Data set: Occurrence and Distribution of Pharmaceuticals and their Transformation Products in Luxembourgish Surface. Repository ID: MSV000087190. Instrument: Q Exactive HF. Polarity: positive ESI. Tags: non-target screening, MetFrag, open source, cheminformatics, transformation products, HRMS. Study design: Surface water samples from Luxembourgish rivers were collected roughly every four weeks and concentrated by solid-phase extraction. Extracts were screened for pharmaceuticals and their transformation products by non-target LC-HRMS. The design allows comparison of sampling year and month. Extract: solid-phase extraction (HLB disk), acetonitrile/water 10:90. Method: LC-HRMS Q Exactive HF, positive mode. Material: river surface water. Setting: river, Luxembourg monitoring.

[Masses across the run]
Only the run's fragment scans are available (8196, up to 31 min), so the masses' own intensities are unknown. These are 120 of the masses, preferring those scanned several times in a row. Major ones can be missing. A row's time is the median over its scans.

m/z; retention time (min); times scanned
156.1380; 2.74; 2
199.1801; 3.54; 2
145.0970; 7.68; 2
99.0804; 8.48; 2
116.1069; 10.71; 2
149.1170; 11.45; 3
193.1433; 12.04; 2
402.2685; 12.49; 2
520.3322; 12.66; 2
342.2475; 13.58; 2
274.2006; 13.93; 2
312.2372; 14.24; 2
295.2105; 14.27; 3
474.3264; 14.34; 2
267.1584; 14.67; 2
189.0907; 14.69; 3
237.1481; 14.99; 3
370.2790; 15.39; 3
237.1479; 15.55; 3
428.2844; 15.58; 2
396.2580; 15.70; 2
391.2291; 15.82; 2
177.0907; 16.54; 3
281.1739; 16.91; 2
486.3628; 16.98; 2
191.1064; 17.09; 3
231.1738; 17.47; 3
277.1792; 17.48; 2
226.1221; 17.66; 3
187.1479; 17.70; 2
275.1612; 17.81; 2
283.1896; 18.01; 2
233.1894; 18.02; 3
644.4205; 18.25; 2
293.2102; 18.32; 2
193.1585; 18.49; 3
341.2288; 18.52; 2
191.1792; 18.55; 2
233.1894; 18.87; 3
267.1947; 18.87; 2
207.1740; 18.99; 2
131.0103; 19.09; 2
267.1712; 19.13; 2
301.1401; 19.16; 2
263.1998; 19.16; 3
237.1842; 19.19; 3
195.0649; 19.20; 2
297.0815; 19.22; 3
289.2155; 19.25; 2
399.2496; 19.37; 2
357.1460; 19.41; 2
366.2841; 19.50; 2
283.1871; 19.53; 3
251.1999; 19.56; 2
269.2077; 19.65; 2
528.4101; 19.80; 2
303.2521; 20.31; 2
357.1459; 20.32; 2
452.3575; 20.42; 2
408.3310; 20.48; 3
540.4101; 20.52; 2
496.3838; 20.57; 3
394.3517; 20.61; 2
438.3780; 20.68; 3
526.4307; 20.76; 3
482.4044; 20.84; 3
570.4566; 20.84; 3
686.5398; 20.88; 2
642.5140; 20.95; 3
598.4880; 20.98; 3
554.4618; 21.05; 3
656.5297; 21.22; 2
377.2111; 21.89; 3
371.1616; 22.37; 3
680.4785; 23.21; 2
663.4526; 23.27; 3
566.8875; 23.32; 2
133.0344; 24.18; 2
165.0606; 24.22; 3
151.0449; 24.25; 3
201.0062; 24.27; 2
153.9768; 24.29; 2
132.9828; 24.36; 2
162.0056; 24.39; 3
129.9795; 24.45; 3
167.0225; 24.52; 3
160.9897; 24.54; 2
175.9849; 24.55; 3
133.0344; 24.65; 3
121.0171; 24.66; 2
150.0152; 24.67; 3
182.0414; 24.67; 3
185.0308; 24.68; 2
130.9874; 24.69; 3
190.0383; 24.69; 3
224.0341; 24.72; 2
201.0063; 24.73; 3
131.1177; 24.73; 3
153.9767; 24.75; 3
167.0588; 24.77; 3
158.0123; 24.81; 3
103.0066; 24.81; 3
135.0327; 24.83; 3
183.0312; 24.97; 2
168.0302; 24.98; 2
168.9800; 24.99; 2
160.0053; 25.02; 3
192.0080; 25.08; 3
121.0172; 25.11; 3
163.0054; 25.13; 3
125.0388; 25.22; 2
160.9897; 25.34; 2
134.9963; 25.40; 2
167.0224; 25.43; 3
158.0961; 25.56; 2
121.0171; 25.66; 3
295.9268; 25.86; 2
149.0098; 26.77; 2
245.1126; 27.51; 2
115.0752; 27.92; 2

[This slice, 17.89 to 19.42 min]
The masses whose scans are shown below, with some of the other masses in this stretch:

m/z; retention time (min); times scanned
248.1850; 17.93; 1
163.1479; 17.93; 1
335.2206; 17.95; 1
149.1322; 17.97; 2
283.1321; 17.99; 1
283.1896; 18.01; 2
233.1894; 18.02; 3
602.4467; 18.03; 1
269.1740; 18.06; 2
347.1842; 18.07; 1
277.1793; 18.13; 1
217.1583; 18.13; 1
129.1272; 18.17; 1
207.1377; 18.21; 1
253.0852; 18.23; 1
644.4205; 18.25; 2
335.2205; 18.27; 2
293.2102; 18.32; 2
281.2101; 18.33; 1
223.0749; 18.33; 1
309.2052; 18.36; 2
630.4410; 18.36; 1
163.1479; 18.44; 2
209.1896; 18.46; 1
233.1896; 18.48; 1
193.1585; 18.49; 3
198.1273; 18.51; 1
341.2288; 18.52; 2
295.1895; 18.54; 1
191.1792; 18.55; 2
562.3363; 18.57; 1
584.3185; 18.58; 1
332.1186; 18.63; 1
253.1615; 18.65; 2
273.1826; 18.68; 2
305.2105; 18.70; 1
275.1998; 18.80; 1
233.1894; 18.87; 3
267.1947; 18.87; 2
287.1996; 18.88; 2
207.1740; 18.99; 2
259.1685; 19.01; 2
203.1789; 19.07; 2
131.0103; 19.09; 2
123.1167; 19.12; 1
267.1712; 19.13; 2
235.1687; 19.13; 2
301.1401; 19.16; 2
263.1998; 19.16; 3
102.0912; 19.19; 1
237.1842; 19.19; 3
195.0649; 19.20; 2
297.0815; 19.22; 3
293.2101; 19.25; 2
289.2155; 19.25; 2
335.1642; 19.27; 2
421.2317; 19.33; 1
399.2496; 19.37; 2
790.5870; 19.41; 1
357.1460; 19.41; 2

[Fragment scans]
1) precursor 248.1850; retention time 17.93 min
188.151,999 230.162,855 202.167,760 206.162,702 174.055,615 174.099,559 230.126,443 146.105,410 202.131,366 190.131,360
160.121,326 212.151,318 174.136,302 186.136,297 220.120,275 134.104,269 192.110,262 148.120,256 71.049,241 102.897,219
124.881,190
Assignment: Ion formula probably C12H26NO4+. Another ion of the same compound would help confirm this. Some main peaks are unassigned, so the spectrum may be mixed.

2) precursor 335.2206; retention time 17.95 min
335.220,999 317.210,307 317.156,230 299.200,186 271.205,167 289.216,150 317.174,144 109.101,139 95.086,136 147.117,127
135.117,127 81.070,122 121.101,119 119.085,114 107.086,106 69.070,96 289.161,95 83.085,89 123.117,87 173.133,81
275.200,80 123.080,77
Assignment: Ion formula C20H31O4+; adduct and structure open.
Fragment ions: 69.070 C5H9+; 81.070 C6H9+; 83.085 C6H11+; 95.086 C7H11+; 107.086 C8H11+; 109.101 C8H13+; 119.085 C9H11+; 121.101 C9H13+; 123.080 C8H11O+; 123.117 C9H15+; 135.117 C10H15+; 147.117 C11H15+; 173.133 C13H17+; 271.205 C19H27O+ loss of CH2O2 + H2O; 275.200 C18H27O2+ loss of C2H4O2; 289.216 C19H29O2+ loss of CH2O2; 299.200 C20H27O2+ loss of 2 H2O; 317.210 C20H29O3+ loss of H2O; 335.220 precursor

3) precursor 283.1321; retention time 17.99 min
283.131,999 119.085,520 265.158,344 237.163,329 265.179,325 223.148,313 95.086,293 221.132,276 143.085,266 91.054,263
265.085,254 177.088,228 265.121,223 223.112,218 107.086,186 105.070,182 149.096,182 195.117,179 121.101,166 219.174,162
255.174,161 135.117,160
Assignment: Ion formula C18H19O3+; adduct and structure open.
Fragment ions: 91.054 C7H7+; 95.086 C7H11+; 105.070 C8H9+; 107.086 C8H11+; 119.085 C9H11+; 121.101 C9H13+; 135.117 C10H15+; 143.085 C11H11+; 149.096 C10H13O+; 195.117 C15H15+ loss of C3H4O3; 221.132 C17H17+ loss of CH2O3; 223.112 C16H15O+ loss of C2H4O2; 265.121 C18H17O2+ loss of H2O; 283.131 precursor

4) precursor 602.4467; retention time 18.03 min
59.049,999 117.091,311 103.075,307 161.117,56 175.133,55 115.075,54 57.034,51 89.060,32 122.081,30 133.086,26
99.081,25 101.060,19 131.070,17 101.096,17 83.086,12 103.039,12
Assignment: Ion C29H64NO11+, likely [M+NH4]+ of C29H60O11; structure open. Likely class: Organooxygen compounds.
Ranked candidates for C29H60O11 [M+NH4]+: CC(O)COC(C)COC(C)COC(C)COC(C)COC(C)COC(C)COC(C)COC(C)COCCO (in silico) 13%; CC(CO)OCC(C)OCC(C)OCC(C)OCC(C)OCC(C)OCC(C)OCC(C)OCC(C)OCCO (in silico) 9%; CCOCC(O)COC(C)COC(C)COC(C)COC(C)COC(C)COC(C)COC(C)COC(C)CO 4%; other 74%
Fragment ions: 57.034 C3H5O+; 59.049 C3H7O+; 103.075 C5H11O2+; 115.075 C6H11O2+; 117.091 C6H13O2+; 161.117 C8H17O3+; 175.133 C9H19O3+

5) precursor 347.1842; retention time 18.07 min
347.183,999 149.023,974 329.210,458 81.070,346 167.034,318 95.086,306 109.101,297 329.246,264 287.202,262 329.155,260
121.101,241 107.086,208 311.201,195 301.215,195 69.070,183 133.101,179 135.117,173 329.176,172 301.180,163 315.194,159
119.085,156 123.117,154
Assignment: Ion formula probably C20H27O5+.
Fragment ions: 69.070 C5H9+; 81.070 C6H9+; 95.086 C7H11+; 107.086 C8H11+; 109.101 C8H13+; 119.085 C9H11+; 121.101 C9H13+; 123.117 C9H15+; 133.101 C10H13+; 135.117 C10H15+; 149.023 C8H5O3+; 167.034 C8H7O4+; 301.180 C19H25O3+ loss of CH2O2; 329.176 C20H25O4+ loss of H2O; 347.183 precursor

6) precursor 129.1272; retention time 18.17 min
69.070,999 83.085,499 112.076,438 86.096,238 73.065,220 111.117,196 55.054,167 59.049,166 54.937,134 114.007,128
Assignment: Losses from the precursor: H2O to 111.117, C2H6O to 83.085, C4H8 to 73.065. Fragments with one fitting formula: 111.117 C8H15+, 86.096 C5H12N+, 83.085 C6H11+, 69.070 C5H9+, 59.049 C3H7O+, 55.054 C4H7+. Possible markers: 86.096 (leucine or isoleucine immonium).

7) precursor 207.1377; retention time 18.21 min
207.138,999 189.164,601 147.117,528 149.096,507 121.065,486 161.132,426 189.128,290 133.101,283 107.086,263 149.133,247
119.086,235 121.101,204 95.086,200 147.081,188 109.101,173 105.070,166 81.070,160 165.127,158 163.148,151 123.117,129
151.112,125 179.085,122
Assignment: Ion formula C13H19O2+; adduct and structure open.
Fragment ions: 81.070 C6H9+; 95.086 C7H11+; 105.070 C8H9+; 107.086 C8H11+; 109.101 C8H13+ loss of C5H6O2; 119.086 C9H11+ loss of C4H8O2; 121.065 C8H9O+ loss of C5H10O; 121.101 C9H13+ loss of C4H6O2; 123.117 C9H15+ loss of C4H4O2; 133.101 C10H13+ loss of C3H6O2; 147.081 C10H11O+ loss of C3H8O; 147.117 C11H15+ loss of C2H4O2; 149.096 C10H13O+ loss of C3H6O; 149.133 C11H17+ loss of C2H2O2; 151.112 C10H15O+ loss of C3H4O; 161.132 C12H17+ loss of CH2O2; 163.148 C12H19+ loss of CO2; 165.127 C11H17O+ loss of C2H2O; 189.128 C13H17O+ loss of H2O; 207.138 precursor

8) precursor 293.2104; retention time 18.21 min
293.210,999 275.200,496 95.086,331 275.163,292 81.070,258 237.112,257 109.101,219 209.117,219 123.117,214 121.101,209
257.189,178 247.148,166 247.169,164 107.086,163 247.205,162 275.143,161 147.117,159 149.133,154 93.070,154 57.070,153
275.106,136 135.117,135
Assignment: Ion formula C18H29O3+; adduct and structure open.
Fragment ions: 57.070 C4H9+; 81.070 C6H9+; 93.070 C7H9+; 95.086 C7H11+; 107.086 C8H11+; 109.101 C8H13+; 121.101 C9H13+; 123.117 C9H15+; 135.117 C10H15+; 147.117 C11H15+; 149.133 C11H17+; 209.117 C12H17O3+ loss of C6H12; 247.169 C16H23O2+ loss of C2H6O; 247.205 C17H27O+ loss of CH2O2; 257.189 C18H25O+ loss of 2 H2O; 275.200 C18H27O2+ loss of H2O; 293.210 precursor

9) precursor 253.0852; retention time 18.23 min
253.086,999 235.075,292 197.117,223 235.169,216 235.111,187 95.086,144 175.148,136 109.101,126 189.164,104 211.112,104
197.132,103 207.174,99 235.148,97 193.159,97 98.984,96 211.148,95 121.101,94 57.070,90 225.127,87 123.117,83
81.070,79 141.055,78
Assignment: Ion formula probably C16H13O3+.

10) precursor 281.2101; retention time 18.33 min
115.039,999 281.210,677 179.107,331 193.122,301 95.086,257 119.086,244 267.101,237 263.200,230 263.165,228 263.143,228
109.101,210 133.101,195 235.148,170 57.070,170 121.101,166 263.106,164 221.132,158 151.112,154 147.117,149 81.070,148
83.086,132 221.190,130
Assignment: Ion formula probably C17H29O3+. Another ion of the same compound would help confirm this.
Fragment ions: 57.070 C4H9+; 81.070 C6H9+; 83.086 C6H11+; 95.086 C7H11+; 109.101 C8H13+; 115.039 C5H7O3+; 119.086 C9H11+; 121.101 C9H13+; 133.101 C10H13+; 147.117 C11H15+; 151.112 C10H15O+; 179.107 C11H15O2+; 193.122 C12H17O2+ loss of C5H12O; 221.190 C15H25O+ loss of C2H4O2; 263.200 C17H27O2+ loss of H2O; 281.210 precursor

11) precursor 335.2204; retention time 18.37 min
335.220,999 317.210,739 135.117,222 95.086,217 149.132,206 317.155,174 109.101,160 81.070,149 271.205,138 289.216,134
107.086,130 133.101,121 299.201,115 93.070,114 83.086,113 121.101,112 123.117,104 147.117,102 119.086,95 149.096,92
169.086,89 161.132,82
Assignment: Ion formula C20H31O4+; adduct and structure open.
Ranked candidates for C20H30O4 [M+H]+: CC1(C(=O)O)CCCC2(C)C3CCC4CC3(CCC12)CC4C(=O)O 7%; C=CC1(C)CC(O)C2(CCC3C(C)(C(=O)O)CCCC3(C)C2=O)C1 7%; Agathic acid, C=C1CCC2C(C)(C(=O)O)CCCC2(C)C1CCC(C)=CC(=O)O 4%; other 82%
Fragment ions: 81.070 C6H9+; 83.086 C6H11+; 93.070 C7H9+; 95.086 C7H11+; 107.086 C8H11+; 109.101 C8H13+; 119.086 C9H11+; 121.101 C9H13+; 123.117 C9H15+; 133.101 C10H13+; 135.117 C10H15+; 147.117 C11H15+; 149.096 C10H13O+; 149.132 C11H17+; 161.132 C12H17+; 169.086 C9H13O3+; 271.205 C19H27O+ loss of CH2O2 + H2O; 289.216 C19H29O2+ loss of CH2O2; 299.201 C20H27O2+ loss of 2 H2O; 317.210 C20H29O3+ loss of H2O; 335.220 precursor

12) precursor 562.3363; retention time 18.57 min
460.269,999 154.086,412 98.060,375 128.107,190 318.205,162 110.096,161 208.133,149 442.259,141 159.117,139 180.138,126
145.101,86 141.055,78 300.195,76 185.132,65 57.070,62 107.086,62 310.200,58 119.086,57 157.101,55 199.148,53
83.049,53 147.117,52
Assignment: Tentatively CCCC(=O)OC(C)C=CC(=O)NC1CC(C)C(CC=C(C)C=CC2CC3(CO3)CC(CC(=O)OC)O2)OC1C or a related isomer (C31H47NO8, [M+H]+).
Fragment ions: 57.070 C4H9+; 83.049 C5H7O+; 98.060 C5H8NO+; 107.086 C8H11+; 110.096 C7H12N+; 119.086 C9H11+; 128.107 C7H14NO+; 141.055 C7H9O3+; 145.101 C11H13+; 147.117 C11H15+; 154.086 C8H12NO2+; 157.101 C12H13+; 159.117 C12H15+; 180.138 C11H18NO+; 185.132 C14H17+; 199.148 C15H19+; 208.133 C12H18NO2+; 300.195 C19H26NO2+; 310.200 C17H28NO4+; 318.205 C19H28NO3+; 442.259 C26H36NO5+; 460.269 C26H38NO6+

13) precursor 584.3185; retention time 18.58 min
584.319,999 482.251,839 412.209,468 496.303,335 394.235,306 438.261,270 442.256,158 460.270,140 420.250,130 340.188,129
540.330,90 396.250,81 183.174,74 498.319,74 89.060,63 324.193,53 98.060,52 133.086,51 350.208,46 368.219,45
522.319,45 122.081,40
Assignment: Appears at about the same time as scan 12, and together they fit one molecule, C31H47NO8, as [M+H]+ there and [M+Na]+ here. That would make the ion C31H47NNaO8+.
Fragment ions: 98.060 C5H8NO+; 122.081 C4H12NO3+; 183.174 C12H23O+; 324.193 C19H27NNaO2+; 340.188 C19H27NNaO3+; 350.208 C21H29NNaO2+; 368.219 C21H31NNaO3+; 394.235 C23H33NNaO3+; 396.250 C23H35NNaO3+; 412.209 C22H31NNaO5+; 420.250 C25H35NNaO3+; 438.261 C25H37NNaO4+; 498.319 C28H45NNaO5+ loss of C3H2O3; 522.319 C30H45NNaO5+ loss of CH2O3; 540.330 C30H47NNaO6+ loss of CO2; 584.319 precursor

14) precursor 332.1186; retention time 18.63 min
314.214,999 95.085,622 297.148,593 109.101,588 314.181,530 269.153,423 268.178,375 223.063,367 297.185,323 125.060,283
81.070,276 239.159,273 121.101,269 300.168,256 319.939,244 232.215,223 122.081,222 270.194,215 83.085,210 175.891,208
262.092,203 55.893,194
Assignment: Fragments with one fitting formula: 125.060 C7H9O2+, 122.081 C4H12NO3+, 121.101 C9H13+, 109.101 C8H13+, 95.085 C7H11+, 83.085 C6H11+, 81.070 C6H9+.

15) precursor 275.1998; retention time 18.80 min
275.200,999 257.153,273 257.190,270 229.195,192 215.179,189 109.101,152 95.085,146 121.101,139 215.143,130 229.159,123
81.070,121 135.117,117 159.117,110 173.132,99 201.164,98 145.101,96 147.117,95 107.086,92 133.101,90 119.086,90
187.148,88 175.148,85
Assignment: Ion formula C18H27O2+; adduct and structure open.
Fragment ions: 81.070 C6H9+; 95.085 C7H11+; 107.086 C8H11+; 109.101 C8H13+; 119.086 C9H11+; 121.101 C9H13+; 133.101 C10H13+; 135.117 C10H15+; 145.101 C11H13+; 147.117 C11H15+; 159.117 C12H15+; 173.132 C13H17+; 175.148 C13H19+; 187.148 C14H19+ loss of C4H8O2; 201.164 C15H21+ loss of C3H6O2; 215.143 C15H19O+ loss of C3H8O; 215.179 C16H23+ loss of C2H4O2; 229.159 C16H21O+ loss of C2H6O; 229.195 C17H25+ loss of CH2O2; 257.190 C18H25O+ loss of H2O; 275.200 precursor

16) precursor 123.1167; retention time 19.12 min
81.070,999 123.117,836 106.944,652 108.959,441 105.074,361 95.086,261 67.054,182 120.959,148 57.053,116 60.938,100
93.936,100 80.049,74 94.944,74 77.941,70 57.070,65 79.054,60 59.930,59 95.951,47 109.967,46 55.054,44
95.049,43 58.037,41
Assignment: Ion formula C9H15+; adduct and structure open.

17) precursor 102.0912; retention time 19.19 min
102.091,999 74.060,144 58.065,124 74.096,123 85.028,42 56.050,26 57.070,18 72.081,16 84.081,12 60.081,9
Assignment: Ion formula C5H12NO+; adduct and structure open.
Fragment ions: 56.050 C3H6N+ loss of C2H6O; 57.070 C4H9+ loss of CH3NO; 58.065 C3H8N+ loss of C2H4O; 60.081 C3H10N+ loss of C2H2O; 72.081 C4H10N+ loss of CH2O; 74.060 C3H8NO+ loss of C2H4; 74.096 C4H12N+ loss of CO; 84.081 C5H10N+ loss of H2O; 102.091 precursor

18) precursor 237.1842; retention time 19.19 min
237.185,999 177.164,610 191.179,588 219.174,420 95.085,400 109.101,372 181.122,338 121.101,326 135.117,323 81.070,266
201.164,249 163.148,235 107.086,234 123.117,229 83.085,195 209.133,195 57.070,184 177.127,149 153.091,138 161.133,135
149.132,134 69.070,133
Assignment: Ion formula C15H25O2+; adduct and structure open.
Fragment ions: 57.070 C4H9+; 69.070 C5H9+; 81.070 C6H9+; 83.085 C6H11+; 95.085 C7H11+; 107.086 C8H11+; 109.101 C8H13+; 121.101 C9H13+; 123.117 C9H15+; 135.117 C10H15+; 149.132 C11H17+ loss of C4H8O2; 153.091 C9H13O2+ loss of C6H12; 161.133 C12H17+ loss of C3H8O2; 163.148 C12H19+ loss of C3H6O2; 177.127 C12H17O+ loss of C3H8O; 177.164 C13H21+ loss of C2H4O2; 181.122 C11H17O2+ loss of C4H8; 191.179 C14H23+ loss of CH2O2; 201.164 C15H21+ loss of 2 H2O; 219.174 C15H23O+ loss of H2O; 237.185 precursor

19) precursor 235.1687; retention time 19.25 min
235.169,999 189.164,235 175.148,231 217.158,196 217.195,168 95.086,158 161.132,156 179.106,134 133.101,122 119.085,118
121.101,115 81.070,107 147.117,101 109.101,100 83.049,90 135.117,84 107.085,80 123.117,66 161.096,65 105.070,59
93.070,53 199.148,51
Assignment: Ion formula C15H23O2+; adduct and structure open.
Fragment ions: 81.070 C6H9+; 83.049 C5H7O+; 93.070 C7H9+; 95.086 C7H11+; 105.070 C8H9+; 107.085 C8H11+; 109.101 C8H13+; 119.085 C9H11+; 121.101 C9H13+; 123.117 C9H15+; 133.101 C10H13+; 135.117 C10H15+; 147.117 C11H15+ loss of C4H8O2; 161.096 C11H13O+ loss of C4H10O; 161.132 C12H17+ loss of C3H6O2; 175.148 C13H19+ loss of C2H4O2; 179.106 C11H15O2+ loss of C4H8; 189.164 C14H21+ loss of CH2O2; 199.148 C15H19+ loss of 2 H2O; 217.158 C15H21O+ loss of H2O; 235.169 precursor

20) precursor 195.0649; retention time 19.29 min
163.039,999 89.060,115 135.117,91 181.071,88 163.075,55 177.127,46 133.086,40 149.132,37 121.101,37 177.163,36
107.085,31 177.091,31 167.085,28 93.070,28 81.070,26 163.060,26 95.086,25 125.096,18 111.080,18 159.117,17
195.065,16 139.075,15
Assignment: Ion C10H11O4+, likely [M+H]+ of C10H10O4; structure open. Likely class: Benzene and substituted derivatives.
Fragment ions: 163.039 C9H7O3+ loss of CH4O; 195.065 precursor

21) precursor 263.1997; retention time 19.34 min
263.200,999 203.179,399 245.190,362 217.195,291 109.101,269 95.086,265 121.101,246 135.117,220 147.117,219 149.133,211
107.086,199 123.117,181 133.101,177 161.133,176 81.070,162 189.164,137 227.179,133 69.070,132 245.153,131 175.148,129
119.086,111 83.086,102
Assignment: Ion formula C17H27O2+; adduct and structure open.
Fragment ions: 69.070 C5H9+; 81.070 C6H9+; 83.086 C6H11+; 95.086 C7H11+; 107.086 C8H11+; 109.101 C8H13+; 119.086 C9H11+; 121.101 C9H13+; 123.117 C9H15+; 133.101 C10H13+; 135.117 C10H15+; 147.117 C11H15+; 149.133 C11H17+; 161.133 C12H17+; 175.148 C13H19+ loss of C4H8O2; 189.164 C14H21+ loss of C3H6O2; 203.179 C15H23+ loss of C2H4O2; 217.195 C16H25+ loss of CH2O2; 227.179 C17H23+ loss of 2 H2O; 245.190 C17H25O+ loss of H2O; 263.200 precursor

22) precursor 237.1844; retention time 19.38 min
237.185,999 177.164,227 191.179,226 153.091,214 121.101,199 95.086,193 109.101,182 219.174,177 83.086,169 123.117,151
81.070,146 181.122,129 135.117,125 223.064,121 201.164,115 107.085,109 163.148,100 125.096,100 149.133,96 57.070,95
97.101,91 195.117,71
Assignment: Ion formula C15H25O2+; adduct and structure open.
Fragment ions: 57.070 C4H9+; 81.070 C6H9+; 83.086 C6H11+; 95.086 C7H11+; 97.101 C7H13+; 107.085 C8H11+; 109.101 C8H13+; 121.101 C9H13+; 123.117 C9H15+; 125.096 C8H13O+; 135.117 C10H15+; 149.133 C11H17+ loss of C4H8O2; 153.091 C9H13O2+ loss of C6H12; 163.148 C12H19+ loss of C3H6O2; 177.164 C13H21+ loss of C2H4O2; 181.122 C11H17O2+ loss of C4H8; 191.179 C14H23+ loss of CH2O2; 201.164 C15H21+ loss of 2 H2O; 219.174 C15H23O+ loss of H2O; 237.185 precursor

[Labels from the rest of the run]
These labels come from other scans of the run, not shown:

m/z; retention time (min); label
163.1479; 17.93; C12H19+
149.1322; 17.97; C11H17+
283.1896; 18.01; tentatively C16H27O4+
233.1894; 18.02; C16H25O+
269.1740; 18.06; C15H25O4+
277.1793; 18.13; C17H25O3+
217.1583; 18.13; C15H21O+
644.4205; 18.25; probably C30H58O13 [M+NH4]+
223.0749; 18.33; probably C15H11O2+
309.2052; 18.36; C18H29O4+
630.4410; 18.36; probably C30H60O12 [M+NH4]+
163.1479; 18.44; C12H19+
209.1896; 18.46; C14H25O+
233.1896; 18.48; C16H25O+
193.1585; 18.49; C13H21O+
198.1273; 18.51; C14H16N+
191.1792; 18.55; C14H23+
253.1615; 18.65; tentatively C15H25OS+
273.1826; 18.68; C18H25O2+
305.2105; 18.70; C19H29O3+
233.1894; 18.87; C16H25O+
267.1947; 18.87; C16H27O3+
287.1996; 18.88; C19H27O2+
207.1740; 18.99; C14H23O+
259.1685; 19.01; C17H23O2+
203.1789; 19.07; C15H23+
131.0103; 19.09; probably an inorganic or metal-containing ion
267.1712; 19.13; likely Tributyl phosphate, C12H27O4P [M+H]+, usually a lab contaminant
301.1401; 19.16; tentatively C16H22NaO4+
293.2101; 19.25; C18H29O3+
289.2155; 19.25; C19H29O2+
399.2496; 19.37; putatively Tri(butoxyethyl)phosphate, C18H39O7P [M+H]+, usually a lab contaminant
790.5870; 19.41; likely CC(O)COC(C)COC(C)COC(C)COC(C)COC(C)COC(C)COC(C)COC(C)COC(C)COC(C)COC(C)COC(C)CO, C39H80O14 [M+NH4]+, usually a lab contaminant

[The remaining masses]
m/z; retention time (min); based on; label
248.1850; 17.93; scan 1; tentatively C12H26NO4+ (the spectrum may be mixed)
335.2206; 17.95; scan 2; C20H31O4+
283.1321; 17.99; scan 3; C18H19O3+
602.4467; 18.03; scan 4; probably C29H60O11 [M+NH4]+
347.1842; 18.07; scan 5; tentatively C20H27O5+
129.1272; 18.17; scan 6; unlabelled
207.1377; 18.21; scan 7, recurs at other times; C13H19O2+ (perhaps background, or a peak's tail)
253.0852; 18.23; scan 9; tentatively C16H13O3+
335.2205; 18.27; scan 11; C20H31O4+
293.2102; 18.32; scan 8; C18H29O3+
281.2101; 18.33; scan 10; tentatively C17H29O3+
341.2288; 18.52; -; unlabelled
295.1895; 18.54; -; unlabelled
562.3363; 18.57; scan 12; tentatively CCCC(=O)OC(C)C=CC(=O)NC1CC(C)C(CC=C(C)C=CC2CC3(CO3)CC(CC(=O)OC)O2)OC1C or an isomer, C31H47NO8 [M+H]+
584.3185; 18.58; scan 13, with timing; probably [M+Na]+ of the molecule that gives 562.3363 (C31H47NO8)
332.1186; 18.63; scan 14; unlabelled
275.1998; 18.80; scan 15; C18H27O2+
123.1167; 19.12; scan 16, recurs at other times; probably C9H15+ (perhaps background, or a peak's tail)
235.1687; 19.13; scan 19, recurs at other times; C15H23O2+ (perhaps background, or a peak's tail)
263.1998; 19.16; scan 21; C17H27O2+
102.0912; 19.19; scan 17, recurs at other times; C5H12NO+ (perhaps background, or a peak's tail)
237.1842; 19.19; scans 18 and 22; C15H25O2+
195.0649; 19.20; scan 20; probably C10H10O4 [M+H]+
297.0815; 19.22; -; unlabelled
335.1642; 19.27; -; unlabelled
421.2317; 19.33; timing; probably [M+Na]+ of the molecule that gives 399.2496 (putatively Tri(butoxyethyl)phosphate), usually a lab contaminant
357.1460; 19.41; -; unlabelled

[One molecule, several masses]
- At 18.57 min, 2 masses probably come from one molecule, tentatively CCCC(=O)OC(C)C=CC(=O)NC1CC(C)C(CC=C(C)C=CC2CC3(CO3)CC(CC(=O)OC)O2)OC1C or an isomer (C31H47NO8): 562.3363 [M+H]+ and 584.3185 [M+Na]+.
- At 19.37 min, 2 masses probably come from one molecule, putatively Tri(butoxyethyl)phosphate (C18H39O7P), usually a lab contaminant: 399.2496 [M+H]+ and 421.2317 [M+Na]+.